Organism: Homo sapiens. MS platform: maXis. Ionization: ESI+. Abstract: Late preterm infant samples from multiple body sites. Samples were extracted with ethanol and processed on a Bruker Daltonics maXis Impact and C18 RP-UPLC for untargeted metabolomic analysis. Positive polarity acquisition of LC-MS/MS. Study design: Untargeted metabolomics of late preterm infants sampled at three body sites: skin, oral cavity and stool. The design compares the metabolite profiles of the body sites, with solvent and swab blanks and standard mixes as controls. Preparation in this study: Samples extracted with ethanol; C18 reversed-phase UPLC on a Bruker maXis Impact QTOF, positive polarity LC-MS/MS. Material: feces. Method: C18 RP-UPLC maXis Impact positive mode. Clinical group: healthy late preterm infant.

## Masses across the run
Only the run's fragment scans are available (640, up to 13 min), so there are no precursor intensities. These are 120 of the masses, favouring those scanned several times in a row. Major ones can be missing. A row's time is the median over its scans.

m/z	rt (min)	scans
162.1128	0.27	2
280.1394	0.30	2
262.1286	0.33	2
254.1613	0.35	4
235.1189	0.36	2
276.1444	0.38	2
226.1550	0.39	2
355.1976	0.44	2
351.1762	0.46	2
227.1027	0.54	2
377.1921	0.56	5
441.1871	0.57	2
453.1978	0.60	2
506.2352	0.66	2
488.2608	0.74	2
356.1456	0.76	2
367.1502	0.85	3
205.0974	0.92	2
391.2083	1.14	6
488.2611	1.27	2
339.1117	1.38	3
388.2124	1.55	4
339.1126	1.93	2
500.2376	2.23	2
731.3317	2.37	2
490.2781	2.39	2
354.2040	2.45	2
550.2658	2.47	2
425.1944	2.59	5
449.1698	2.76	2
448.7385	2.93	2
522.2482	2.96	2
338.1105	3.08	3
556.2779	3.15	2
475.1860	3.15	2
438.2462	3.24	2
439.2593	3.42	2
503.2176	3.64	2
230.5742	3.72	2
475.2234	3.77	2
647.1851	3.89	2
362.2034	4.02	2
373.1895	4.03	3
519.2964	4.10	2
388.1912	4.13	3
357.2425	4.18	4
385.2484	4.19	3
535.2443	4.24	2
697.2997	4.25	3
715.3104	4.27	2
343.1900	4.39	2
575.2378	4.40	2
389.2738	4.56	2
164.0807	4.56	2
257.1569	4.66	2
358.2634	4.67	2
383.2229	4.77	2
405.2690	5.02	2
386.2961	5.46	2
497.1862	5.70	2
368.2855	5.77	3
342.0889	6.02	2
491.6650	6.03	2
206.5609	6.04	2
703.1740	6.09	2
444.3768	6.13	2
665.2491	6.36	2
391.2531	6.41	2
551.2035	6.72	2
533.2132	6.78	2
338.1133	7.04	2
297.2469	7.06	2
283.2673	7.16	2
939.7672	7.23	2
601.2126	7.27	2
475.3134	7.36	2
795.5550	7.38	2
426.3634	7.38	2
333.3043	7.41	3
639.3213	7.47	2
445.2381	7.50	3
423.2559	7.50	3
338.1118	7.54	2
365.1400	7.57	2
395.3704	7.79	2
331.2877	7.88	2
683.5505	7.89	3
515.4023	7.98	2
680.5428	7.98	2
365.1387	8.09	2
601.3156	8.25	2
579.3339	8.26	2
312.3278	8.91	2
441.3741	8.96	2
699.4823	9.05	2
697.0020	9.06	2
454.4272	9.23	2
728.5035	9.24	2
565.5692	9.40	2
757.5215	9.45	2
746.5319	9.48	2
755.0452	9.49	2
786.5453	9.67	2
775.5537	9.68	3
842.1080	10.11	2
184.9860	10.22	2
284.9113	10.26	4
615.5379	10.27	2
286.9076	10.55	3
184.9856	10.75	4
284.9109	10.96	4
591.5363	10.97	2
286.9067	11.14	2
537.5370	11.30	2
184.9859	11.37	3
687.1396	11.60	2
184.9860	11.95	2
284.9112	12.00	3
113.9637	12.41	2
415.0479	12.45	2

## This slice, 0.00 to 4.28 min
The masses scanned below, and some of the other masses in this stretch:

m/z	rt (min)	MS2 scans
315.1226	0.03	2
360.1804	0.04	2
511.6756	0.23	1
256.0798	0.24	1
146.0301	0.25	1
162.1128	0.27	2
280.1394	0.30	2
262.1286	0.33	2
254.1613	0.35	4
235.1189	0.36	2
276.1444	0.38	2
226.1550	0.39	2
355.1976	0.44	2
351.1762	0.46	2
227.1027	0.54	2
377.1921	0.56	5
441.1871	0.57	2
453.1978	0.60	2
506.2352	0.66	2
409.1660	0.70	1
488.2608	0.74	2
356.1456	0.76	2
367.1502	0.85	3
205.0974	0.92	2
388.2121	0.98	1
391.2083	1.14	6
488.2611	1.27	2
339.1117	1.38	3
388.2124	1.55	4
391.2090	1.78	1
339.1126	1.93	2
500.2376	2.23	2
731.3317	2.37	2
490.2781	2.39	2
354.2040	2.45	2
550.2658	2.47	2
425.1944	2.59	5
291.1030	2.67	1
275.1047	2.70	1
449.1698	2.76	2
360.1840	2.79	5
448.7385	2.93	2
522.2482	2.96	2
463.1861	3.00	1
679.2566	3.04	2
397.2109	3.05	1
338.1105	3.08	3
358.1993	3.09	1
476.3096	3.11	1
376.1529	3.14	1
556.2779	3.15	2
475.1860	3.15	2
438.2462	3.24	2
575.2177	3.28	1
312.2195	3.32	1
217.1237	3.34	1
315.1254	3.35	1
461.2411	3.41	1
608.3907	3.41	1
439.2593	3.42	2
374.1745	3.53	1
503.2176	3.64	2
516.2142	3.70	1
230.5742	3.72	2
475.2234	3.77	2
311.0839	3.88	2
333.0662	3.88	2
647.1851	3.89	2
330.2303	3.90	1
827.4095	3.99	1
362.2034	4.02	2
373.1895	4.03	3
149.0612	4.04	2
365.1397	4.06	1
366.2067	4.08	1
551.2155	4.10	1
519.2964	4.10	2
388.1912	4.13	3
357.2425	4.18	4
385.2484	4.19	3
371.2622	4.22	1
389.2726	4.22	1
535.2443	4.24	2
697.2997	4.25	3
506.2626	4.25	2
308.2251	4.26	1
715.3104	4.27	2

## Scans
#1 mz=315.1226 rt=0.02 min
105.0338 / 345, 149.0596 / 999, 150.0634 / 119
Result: [M+H]+ of C18H18O5; best candidate, uncertain: Diethylene glycol dibenzoate, O=C(OCCOCCOC(=O)c1ccccc1)c1ccccc1.
Fragment ions: 105.0338 = C7H5O+; 149.0596 = C9H9O2+
Ranked candidates for C18H18O5 [M+H]+: Diethylene glycol dibenzoate, O=C(OCCOCCOC(=O)c1ccccc1)c1ccccc1 0.56; something else 0.44

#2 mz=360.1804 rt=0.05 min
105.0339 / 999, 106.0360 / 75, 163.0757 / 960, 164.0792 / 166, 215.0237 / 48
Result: [M+NH4]+ of C20H22O5; best candidate, uncertain: Di(propylene glycol) dibenzoate, CC(COCC(C)OC(=O)c1ccccc1)OC(=O)c1ccccc1. Class: Benzene and substituted derivatives.
Fragment ions: 105.0339 = C7H5O+; 163.0757 = C10H11O2+
Ranked candidates for C20H22O5 [M+NH4]+: Di(propylene glycol) dibenzoate, CC(COCC(C)OC(=O)c1ccccc1)OC(=O)c1ccccc1 0.63; 2-(2-benzoyloxypropoxy)propyl benzoate, CC(COC(=O)c1ccccc1)OCC(C)OC(=O)c1ccccc1 0.14; 2-(1-benzoyloxypropan-2-yloxy)propyl benzoate, CC(COC(=O)c1ccccc1)OC(C)COC(=O)c1ccccc1 0.06; 3-(3-benzoyloxypropoxy)propyl benzoate, O=C(OCCCOCCCOC(=O)c1ccccc1)c1ccccc1 0.04; something else 0.13

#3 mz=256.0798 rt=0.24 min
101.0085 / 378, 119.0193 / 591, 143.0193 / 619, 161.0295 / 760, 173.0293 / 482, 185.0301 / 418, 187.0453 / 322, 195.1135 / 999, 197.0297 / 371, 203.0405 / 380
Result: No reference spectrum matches. No confident formula.

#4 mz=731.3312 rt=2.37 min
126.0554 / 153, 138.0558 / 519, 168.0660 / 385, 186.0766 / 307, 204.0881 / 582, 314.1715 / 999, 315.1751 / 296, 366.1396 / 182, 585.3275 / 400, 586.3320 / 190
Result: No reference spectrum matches. Formula candidates: C39H47N4O10+, score 0.12.

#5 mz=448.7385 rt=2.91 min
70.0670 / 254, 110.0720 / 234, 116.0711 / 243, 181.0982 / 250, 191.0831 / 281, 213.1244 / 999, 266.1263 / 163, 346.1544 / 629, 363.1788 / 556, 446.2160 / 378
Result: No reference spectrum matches. No confident formula. Small ions: 116.0711 C5H10NO2+, 70.0670 C4H8N+. Often a marker: 70.0670 (proline immonium); isomers are possible.

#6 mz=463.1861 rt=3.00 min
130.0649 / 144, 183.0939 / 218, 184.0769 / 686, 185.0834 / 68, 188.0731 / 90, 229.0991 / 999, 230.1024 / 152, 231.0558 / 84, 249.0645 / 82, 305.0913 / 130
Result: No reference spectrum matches. Formula candidates: C26H27N2O6+, score 0.12.

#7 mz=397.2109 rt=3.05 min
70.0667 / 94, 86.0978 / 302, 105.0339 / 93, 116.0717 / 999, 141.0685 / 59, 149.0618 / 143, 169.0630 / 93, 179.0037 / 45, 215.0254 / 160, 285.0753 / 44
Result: C18H29N4O6+; most likely C18H28N4O6 as [M+H]+. No structure assigned. A better scan would help confirm this.
Fragment ions: 70.0667 = C4H8N+; 86.0978 = C5H12N+; 105.0339 = C7H5O+; 116.0717 = C5H10NO2+; 141.0685 = C11H9+; 149.0618 = C9H9O2+
Ranked candidates for C18H28N4O6 [M+H]+: CC(C)CC(NC(=O)CNC(=O)C1CCC(=O)N1)C(=O)N1CCCC1C(=O)O (in silico) 0.12; CCC(C)C(NC(=O)CNC(=O)C1CCC(=O)N1)C(=O)N1CCCC1C(=O)O (in silico) 0.05; something else 0.83

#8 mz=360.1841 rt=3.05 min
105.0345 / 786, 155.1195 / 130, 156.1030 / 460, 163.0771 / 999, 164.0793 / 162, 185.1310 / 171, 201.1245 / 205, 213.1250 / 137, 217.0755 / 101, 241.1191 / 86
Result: Ion formula probably C20H26NO5+. A better scan would help confirm this.
Fragment ions: 105.0345 = C7H5O+; 156.1030 = C8H14NO2+; 163.0771 = C10H11O2+; 185.1310 = C14H17+

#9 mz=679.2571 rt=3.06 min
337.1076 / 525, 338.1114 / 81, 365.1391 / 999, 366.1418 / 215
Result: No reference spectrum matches. Formula candidates: C33H43O15+, score 0.32.

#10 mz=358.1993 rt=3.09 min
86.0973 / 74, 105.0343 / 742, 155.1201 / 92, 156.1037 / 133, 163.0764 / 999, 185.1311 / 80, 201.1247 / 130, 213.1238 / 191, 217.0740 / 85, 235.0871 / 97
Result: Ion formula probably C21H28NO4+.
Fragment ions: 86.0973 = C5H12N+; 105.0343 = C7H5O+; 156.1037 = C8H14NO2+; 163.0764 = C10H11O2+; 185.1311 = C14H17+

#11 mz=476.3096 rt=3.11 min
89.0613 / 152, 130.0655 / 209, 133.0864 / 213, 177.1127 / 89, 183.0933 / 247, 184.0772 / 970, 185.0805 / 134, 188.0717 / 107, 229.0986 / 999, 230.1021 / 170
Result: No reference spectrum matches. Formula candidates: C24H47NO6P+, score 0.09. Small ions: 89.0613 C4H9O2+. Often a marker: 89.0613 (polyethylene glycol unit); isomers are possible.

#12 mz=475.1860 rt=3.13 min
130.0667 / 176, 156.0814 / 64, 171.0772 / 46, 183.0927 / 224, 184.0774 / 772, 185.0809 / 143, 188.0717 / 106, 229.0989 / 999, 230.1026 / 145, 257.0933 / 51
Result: C22H27N4O8+; most likely C22H26N4O8 as [M+H]+. No structure assigned.
Fragment ions: 130.0667 = C9H8N+; 156.0814 = C11H10N+; 171.0772 = C7H11N2O3+; 183.0927 = C12H11N2+; 184.0774 = C12H10NO+; 188.0717 = C11H10NO2+; 257.0933 = C14H13N2O3+
Ranked candidates for C22H26N4O8 [M+H]+: CC(NC(=O)C1(C)NC(C(=O)O)Cc2c1[nH]c1ccccc21)C(=O)NC(CCC(=O)O)C(=O)O (in silico) 0.19; something else 0.81

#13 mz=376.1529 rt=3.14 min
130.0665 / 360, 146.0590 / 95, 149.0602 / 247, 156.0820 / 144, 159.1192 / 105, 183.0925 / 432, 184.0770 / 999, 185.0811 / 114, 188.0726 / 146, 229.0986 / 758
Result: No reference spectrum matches. Formula candidates: C15H26N3O6S+, score 0.09.

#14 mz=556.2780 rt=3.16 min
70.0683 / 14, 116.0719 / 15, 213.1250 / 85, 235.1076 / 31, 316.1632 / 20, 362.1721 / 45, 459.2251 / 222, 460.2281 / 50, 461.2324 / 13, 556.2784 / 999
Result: C26H39N5NaO7+; most likely C26H39N5O7 as [M+Na]+. No structure assigned.
Fragment ions: 116.0719 = C5H10NO2+; 556.2784 = precursor

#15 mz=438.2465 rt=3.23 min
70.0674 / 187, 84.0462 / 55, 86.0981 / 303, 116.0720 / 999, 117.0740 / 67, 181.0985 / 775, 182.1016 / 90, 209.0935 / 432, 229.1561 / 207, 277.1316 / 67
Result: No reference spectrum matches. No confident formula. Small ions: 116.0720 C5H10NO2+, 86.0981 C5H12N+, 84.0462 C4H6NO+. Often a marker: 86.0981 (leucine or isoleucine immonium); isomers are possible.

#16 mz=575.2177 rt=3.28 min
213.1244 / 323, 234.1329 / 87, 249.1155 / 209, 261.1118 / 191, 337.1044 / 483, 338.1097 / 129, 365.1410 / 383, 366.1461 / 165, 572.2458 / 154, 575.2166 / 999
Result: [M+Na]+ of C27H36O12; probably Lyoniside, COc1cc(C2c3c(cc(OC)c(O)c3OC)CC(CO)C2COC2OCC(O)C(O)C2O)cc(OC)c1O or a near isomer. A better scan would help confirm this.
Fragment ions: 213.1244 = C13H18NaO+; 249.1155 = C14H17O4+; 337.1044 = C18H18NaO5+; 575.2166 = precursor
Ranked candidates for C27H36O12 [M+Na]+: Lyoniside, COc1cc(C2c3c(cc(OC)c(O)c3OC)CC(CO)C2COC2OCC(O)C(O)C2O)cc(OC)c1O 0.21; COc1cc(C2c3c(cc(OC)c(OC4OCC(O)C(O)C4O)c3OC)CC(CO)C2CO)cc(OC)c1O 0.04; something else 0.75

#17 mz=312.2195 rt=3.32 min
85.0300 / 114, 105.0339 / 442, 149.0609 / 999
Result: Ion formula probably C17H30NO4+. A better scan would help confirm this.
Fragment ions: 85.0300 = C4H5O2+; 105.0339 = C7H5O+; 149.0609 = C9H9O2+

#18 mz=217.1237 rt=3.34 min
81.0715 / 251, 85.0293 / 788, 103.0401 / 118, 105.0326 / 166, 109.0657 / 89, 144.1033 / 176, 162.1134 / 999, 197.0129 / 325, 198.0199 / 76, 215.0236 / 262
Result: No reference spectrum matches. No confident formula. Small ions: 85.0293 C4H5O2+, 81.0715 C6H9+.

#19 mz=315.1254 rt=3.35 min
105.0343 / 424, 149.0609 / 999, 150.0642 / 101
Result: [M+H]+ of C18H18O5; probably Diethylene glycol dibenzoate, O=C(OCCOCCOC(=O)c1ccccc1)c1ccccc1 or a near isomer.
Fragment ions: 105.0343 = C7H5O+; 149.0609 = C9H9O2+
Ranked candidates for C18H18O5 [M+H]+: Diethylene glycol dibenzoate, O=C(OCCOCCOC(=O)c1ccccc1)c1ccccc1 0.48; something else 0.52

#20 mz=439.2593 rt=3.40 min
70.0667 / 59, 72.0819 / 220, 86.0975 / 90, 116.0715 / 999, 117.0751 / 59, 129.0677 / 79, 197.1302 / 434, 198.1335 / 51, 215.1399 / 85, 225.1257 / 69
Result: C21H35N4O6+; most likely C21H34N4O6 as [M+H]+. No structure assigned. A better scan would help confirm this.
Fragment ions: 70.0667 = C4H8N+; 72.0819 = C4H10N+; 86.0975 = C5H12N+; 116.0715 = C5H10NO2+; 129.0677 = C5H9N2O2+; 197.1302 = C10H17N2O2+; 215.1399 = C10H19N2O3+

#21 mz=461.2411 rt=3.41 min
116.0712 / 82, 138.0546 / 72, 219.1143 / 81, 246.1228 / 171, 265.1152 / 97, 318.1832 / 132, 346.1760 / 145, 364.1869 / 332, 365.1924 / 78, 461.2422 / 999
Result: Appears at about the same time as scan 20, and together they fit one molecule, C21H34N4O6, as [M+H]+ there and [M+Na]+ here. So this ion is probably C21H34N4NaO6+.
Fragment ions: 116.0712 = C5H10NO2+; 461.2422 = precursor

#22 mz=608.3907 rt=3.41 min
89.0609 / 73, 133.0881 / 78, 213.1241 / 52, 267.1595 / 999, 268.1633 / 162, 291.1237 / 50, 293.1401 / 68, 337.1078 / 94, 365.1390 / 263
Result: [M+NH4]+ of C26H54O14; best candidate, uncertain: HO-PEG13-OH, OCCOCCOCCOCCOCCOCCOCCOCCOCCOCCOCCOCCOCCO. Class: Organooxygen compounds.
Fragment ions: 89.0609 = C4H9O2+; 267.1595 = C15H23O4+; 291.1237 = C16H19O5+; 293.1401 = C16H21O5+
Ranked candidates for C26H54O14 [M+NH4]+: HO-PEG13-OH, OCCOCCOCCOCCOCCOCCOCCOCCOCCOCCOCCOCCOCCO 0.69; something else 0.31

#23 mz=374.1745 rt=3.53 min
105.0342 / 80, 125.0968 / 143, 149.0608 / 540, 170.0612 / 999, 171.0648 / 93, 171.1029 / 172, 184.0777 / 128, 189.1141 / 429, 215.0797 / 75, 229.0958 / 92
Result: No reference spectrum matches. Formula candidates: C16H28N3O5S+, score 0.13.

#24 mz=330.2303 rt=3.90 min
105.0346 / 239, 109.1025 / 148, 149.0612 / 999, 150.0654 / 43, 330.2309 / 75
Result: Ion formula probably C17H32NO5+.
Fragment ions: 105.0346 = C7H5O+; 109.1025 = C8H13+; 149.0612 = C9H9O2+; 330.2309 = precursor

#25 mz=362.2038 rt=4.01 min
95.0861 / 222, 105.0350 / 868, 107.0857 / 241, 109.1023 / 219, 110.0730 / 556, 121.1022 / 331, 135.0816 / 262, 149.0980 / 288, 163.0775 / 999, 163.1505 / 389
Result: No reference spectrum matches. No confident formula. Small ions: 121.1022 C9H13+, 109.1023 C8H13+.

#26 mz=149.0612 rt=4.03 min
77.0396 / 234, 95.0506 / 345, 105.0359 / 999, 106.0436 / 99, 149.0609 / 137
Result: Composition C9H9O2+; not identified further. A better scan would help confirm this. Some main peaks are unassigned, so the spectrum may be mixed.

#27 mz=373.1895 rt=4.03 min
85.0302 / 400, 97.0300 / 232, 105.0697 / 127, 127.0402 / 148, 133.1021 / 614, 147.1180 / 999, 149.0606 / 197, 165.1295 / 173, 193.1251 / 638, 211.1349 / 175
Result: Ion formula probably C18H29O8+. A better scan would help confirm this.
Fragment ions: 85.0302 = C4H5O2+; 97.0300 = C5H5O2+; 105.0697 = C8H9+; 127.0402 = C6H7O3+; 133.1021 = C10H13+; 147.1180 = C11H15+; 149.0606 = C9H9O2+; 165.1295 = C11H17O+; 211.1349 = C12H19O3+

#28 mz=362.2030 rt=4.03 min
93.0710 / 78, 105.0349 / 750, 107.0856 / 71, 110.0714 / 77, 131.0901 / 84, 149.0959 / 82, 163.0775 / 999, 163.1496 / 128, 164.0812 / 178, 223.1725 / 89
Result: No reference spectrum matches. No confident formula. Small ions: 163.1496 C12H19+, 93.0710 C7H9+.

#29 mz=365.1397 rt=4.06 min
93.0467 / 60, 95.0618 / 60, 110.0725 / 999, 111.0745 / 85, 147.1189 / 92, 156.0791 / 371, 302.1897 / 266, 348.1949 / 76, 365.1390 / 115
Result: Ion formula probably C20H22NaO5+. A better scan would help confirm this.
Fragment ions: 147.1189 = C11H15+; 365.1390 = precursor

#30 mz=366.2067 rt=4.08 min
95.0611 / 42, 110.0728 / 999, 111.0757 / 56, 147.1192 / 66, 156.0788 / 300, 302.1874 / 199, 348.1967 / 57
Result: C18H28N3O5+; most likely C18H27N3O5 as [M+H]+. No structure assigned. A better scan would help confirm this.
Fragment ions: 95.0611 = C5H7N2+; 302.1874 = C17H24N3O2+

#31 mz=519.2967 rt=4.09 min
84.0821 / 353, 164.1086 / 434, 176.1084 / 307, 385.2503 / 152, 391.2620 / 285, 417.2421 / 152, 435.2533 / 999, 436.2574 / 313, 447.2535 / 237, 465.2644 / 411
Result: Ion formula probably C24H43N2O10+. A better scan would help confirm this.
Fragment ions: 84.0821 = C5H10N+; 164.1086 = C10H14NO+; 176.1084 = C11H14NO+; 385.2503 = C23H33N2O3+; 391.2620 = C22H35N2O4+; 435.2533 = C23H35N2O6+; 447.2535 = C24H35N2O6+; 465.2644 = C24H37N2O7+

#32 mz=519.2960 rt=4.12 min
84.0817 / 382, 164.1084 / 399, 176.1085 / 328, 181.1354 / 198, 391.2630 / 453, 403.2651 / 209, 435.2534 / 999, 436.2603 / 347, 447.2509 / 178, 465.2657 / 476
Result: Ion formula probably C24H43N2O10+.
Fragment ions: 84.0817 = C5H10N+; 164.1084 = C10H14NO+; 176.1085 = C11H14NO+; 181.1354 = C10H17N2O+; 391.2630 = C22H35N2O4+; 403.2651 = C21H39O7+; 435.2534 = C23H35N2O6+; 447.2509 = C24H35N2O6+

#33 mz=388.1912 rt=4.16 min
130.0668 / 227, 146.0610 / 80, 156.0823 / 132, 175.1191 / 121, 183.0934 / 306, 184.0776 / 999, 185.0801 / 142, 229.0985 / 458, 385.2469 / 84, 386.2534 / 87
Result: Appears at about the same time as scan 30, and the two masses fit one molecule, C18H27N3O5, as [M+H]+ there and [M+Na]+ here. Going by this scan only: C20H26N3O5+; most likely C20H25N3O5 as [M+H]+. No structure assigned. A better scan would help confirm this.
Fragment ions: 130.0668 = C9H8N+; 146.0610 = C9H8NO+; 156.0823 = C11H10N+; 183.0934 = C12H11N2+; 184.0776 = C12H10NO+; 229.0985 = C13H13N2O2+

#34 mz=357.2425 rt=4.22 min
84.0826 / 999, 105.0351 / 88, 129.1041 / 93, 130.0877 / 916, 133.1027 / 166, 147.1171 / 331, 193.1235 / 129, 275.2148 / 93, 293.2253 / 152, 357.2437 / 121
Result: C18H33N2O5+; most likely C18H32N2O5 as [M+H]+. No structure assigned. A better scan would help confirm this.
Fragment ions: 84.0826 = C5H10N+; 105.0351 = C7H5O+; 129.1041 = C6H13N2O+; 130.0877 = C6H12NO2+; 133.1027 = C10H13+; 147.1171 = C11H15+; 193.1235 = C12H17O2+; 275.2148 = C17H27N2O+; 293.2253 = C17H29N2O2+

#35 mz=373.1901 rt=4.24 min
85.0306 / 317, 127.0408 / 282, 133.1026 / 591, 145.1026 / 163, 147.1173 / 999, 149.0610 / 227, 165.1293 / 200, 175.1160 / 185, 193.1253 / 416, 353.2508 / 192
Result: Ion formula probably C18H29O8+. A better scan would help confirm this.
Fragment ions: 127.0408 = C6H7O3+; 133.1026 = C10H13+; 145.1026 = C11H13+; 147.1173 = C11H15+; 149.0610 = C9H9O2+; 165.1293 = C11H17O+

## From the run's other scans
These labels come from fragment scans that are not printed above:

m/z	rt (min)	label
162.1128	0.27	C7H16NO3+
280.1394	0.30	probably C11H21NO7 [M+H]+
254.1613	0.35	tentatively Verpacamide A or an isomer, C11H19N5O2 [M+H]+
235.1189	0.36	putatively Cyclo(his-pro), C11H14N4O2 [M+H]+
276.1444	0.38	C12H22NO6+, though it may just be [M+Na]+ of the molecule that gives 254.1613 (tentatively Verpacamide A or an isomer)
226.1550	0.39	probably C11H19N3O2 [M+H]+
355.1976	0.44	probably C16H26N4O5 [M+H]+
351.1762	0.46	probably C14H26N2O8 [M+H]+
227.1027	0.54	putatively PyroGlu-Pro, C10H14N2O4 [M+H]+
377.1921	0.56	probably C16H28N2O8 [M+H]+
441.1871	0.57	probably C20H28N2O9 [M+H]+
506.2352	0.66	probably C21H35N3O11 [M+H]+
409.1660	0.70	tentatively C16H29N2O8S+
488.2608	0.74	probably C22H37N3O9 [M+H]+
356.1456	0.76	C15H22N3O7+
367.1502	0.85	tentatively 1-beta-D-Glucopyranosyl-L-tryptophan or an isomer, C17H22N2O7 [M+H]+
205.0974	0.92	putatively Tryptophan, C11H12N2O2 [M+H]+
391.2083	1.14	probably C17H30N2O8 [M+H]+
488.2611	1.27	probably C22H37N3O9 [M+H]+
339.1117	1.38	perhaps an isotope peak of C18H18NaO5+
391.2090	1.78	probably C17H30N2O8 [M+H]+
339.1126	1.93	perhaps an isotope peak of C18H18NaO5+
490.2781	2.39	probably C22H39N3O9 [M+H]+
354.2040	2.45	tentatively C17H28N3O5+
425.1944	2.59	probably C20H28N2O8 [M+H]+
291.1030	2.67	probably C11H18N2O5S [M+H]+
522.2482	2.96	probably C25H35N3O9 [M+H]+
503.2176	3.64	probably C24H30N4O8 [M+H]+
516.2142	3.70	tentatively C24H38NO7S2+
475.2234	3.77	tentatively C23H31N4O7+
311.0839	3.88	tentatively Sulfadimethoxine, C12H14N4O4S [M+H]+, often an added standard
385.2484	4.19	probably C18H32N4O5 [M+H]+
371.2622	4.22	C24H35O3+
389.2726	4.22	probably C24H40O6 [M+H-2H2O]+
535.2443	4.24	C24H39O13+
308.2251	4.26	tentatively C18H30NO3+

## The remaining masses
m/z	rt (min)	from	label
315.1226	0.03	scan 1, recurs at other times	tentatively Diethylene glycol dibenzoate, C18H18O5 [M+H]+, usually a lab contaminant (perhaps background, or a peak's tail)
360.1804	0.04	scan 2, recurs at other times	tentatively Di(propylene glycol) dibenzoate, C20H22O5 [M+NH4]+, usually a lab contaminant (perhaps background, or a peak's tail)
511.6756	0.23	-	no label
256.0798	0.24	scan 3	no label
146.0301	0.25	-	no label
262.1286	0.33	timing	probably [M+H-H2O]+ of the molecule that gives 280.1394 (C11H21NO7)
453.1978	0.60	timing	probably [2M+H]+ of the molecule that gives 227.1027 (putatively PyroGlu-Pro)
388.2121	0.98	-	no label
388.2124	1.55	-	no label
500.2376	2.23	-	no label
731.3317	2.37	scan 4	no label
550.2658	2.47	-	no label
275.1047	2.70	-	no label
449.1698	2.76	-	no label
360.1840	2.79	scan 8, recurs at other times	tentatively C20H26NO5+ (perhaps background, or a peak's tail)
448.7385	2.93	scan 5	no label
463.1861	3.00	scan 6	no label
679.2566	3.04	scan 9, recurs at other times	no label (perhaps background, or a peak's tail)
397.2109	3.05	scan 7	probably C18H28N4O6 [M+H]+
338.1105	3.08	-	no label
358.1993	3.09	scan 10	tentatively C21H28NO4+
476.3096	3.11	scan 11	no label
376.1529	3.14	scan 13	no label
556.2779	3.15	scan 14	probably C26H39N5O7 [M+Na]+
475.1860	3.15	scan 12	probably C22H26N4O8 [M+H]+
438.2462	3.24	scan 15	no label
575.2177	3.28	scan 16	likely Lyoniside or an isomer, C27H36O12 [M+Na]+
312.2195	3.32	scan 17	tentatively C17H30NO4+
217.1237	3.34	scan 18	no label
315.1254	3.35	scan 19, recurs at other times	likely Diethylene glycol dibenzoate or an isomer, C18H18O5 [M+H]+, usually a lab contaminant (perhaps background, or a peak's tail)
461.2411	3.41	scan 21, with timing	probably [M+Na]+ of the molecule that gives 439.2593 (C21H34N4O6)
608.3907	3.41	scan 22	tentatively HO-PEG13-OH, C26H54O14 [M+NH4]+, usually a lab contaminant
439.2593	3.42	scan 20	probably C21H34N4O6 [M+H]+
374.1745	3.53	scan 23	no label
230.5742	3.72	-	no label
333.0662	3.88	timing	probably [M+Na]+ of the molecule that gives 311.0839 (tentatively Sulfadimethoxine), often an added standard
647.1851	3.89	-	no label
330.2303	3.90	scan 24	tentatively C17H32NO5+
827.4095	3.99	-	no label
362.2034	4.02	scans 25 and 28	no label
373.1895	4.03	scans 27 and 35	tentatively C18H29O8+
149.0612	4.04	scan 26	probably C9H9O2+ (the spectrum may be mixed)
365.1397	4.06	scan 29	tentatively C20H22NaO5+
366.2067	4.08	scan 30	probably C18H27N3O5 [M+H]+
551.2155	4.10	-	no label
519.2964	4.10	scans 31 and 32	tentatively C24H43N2O10+
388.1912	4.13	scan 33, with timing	probably C20H25N3O5 [M+H]+, though it may just be [M+Na]+ of the molecule that gives 366.2067 (C18H27N3O5)
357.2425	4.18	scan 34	probably C18H32N2O5 [M+H]+
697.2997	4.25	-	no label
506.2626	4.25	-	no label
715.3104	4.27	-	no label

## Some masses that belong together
- At 0.30 min, 2 masses probably come from one molecule, C11H21NO7: 280.1394 [M+H]+ and 262.1286 [M+H-H2O]+.
- At 0.54 min, 2 masses probably come from one molecule, putatively PyroGlu-Pro (C10H14N2O4): 227.1027 [M+H]+ and 453.1978 [2M+H]+.
- At 3.42 min, 2 masses probably come from one molecule, C21H34N4O6: 439.2593 [M+H]+ and 461.2411 [M+Na]+.
- At 3.88 min, 2 masses probably come from one molecule, tentatively Sulfadimethoxine (C12H14N4O4S), often an added standard: 311.0839 [M+H]+ and 333.0662 [M+Na]+.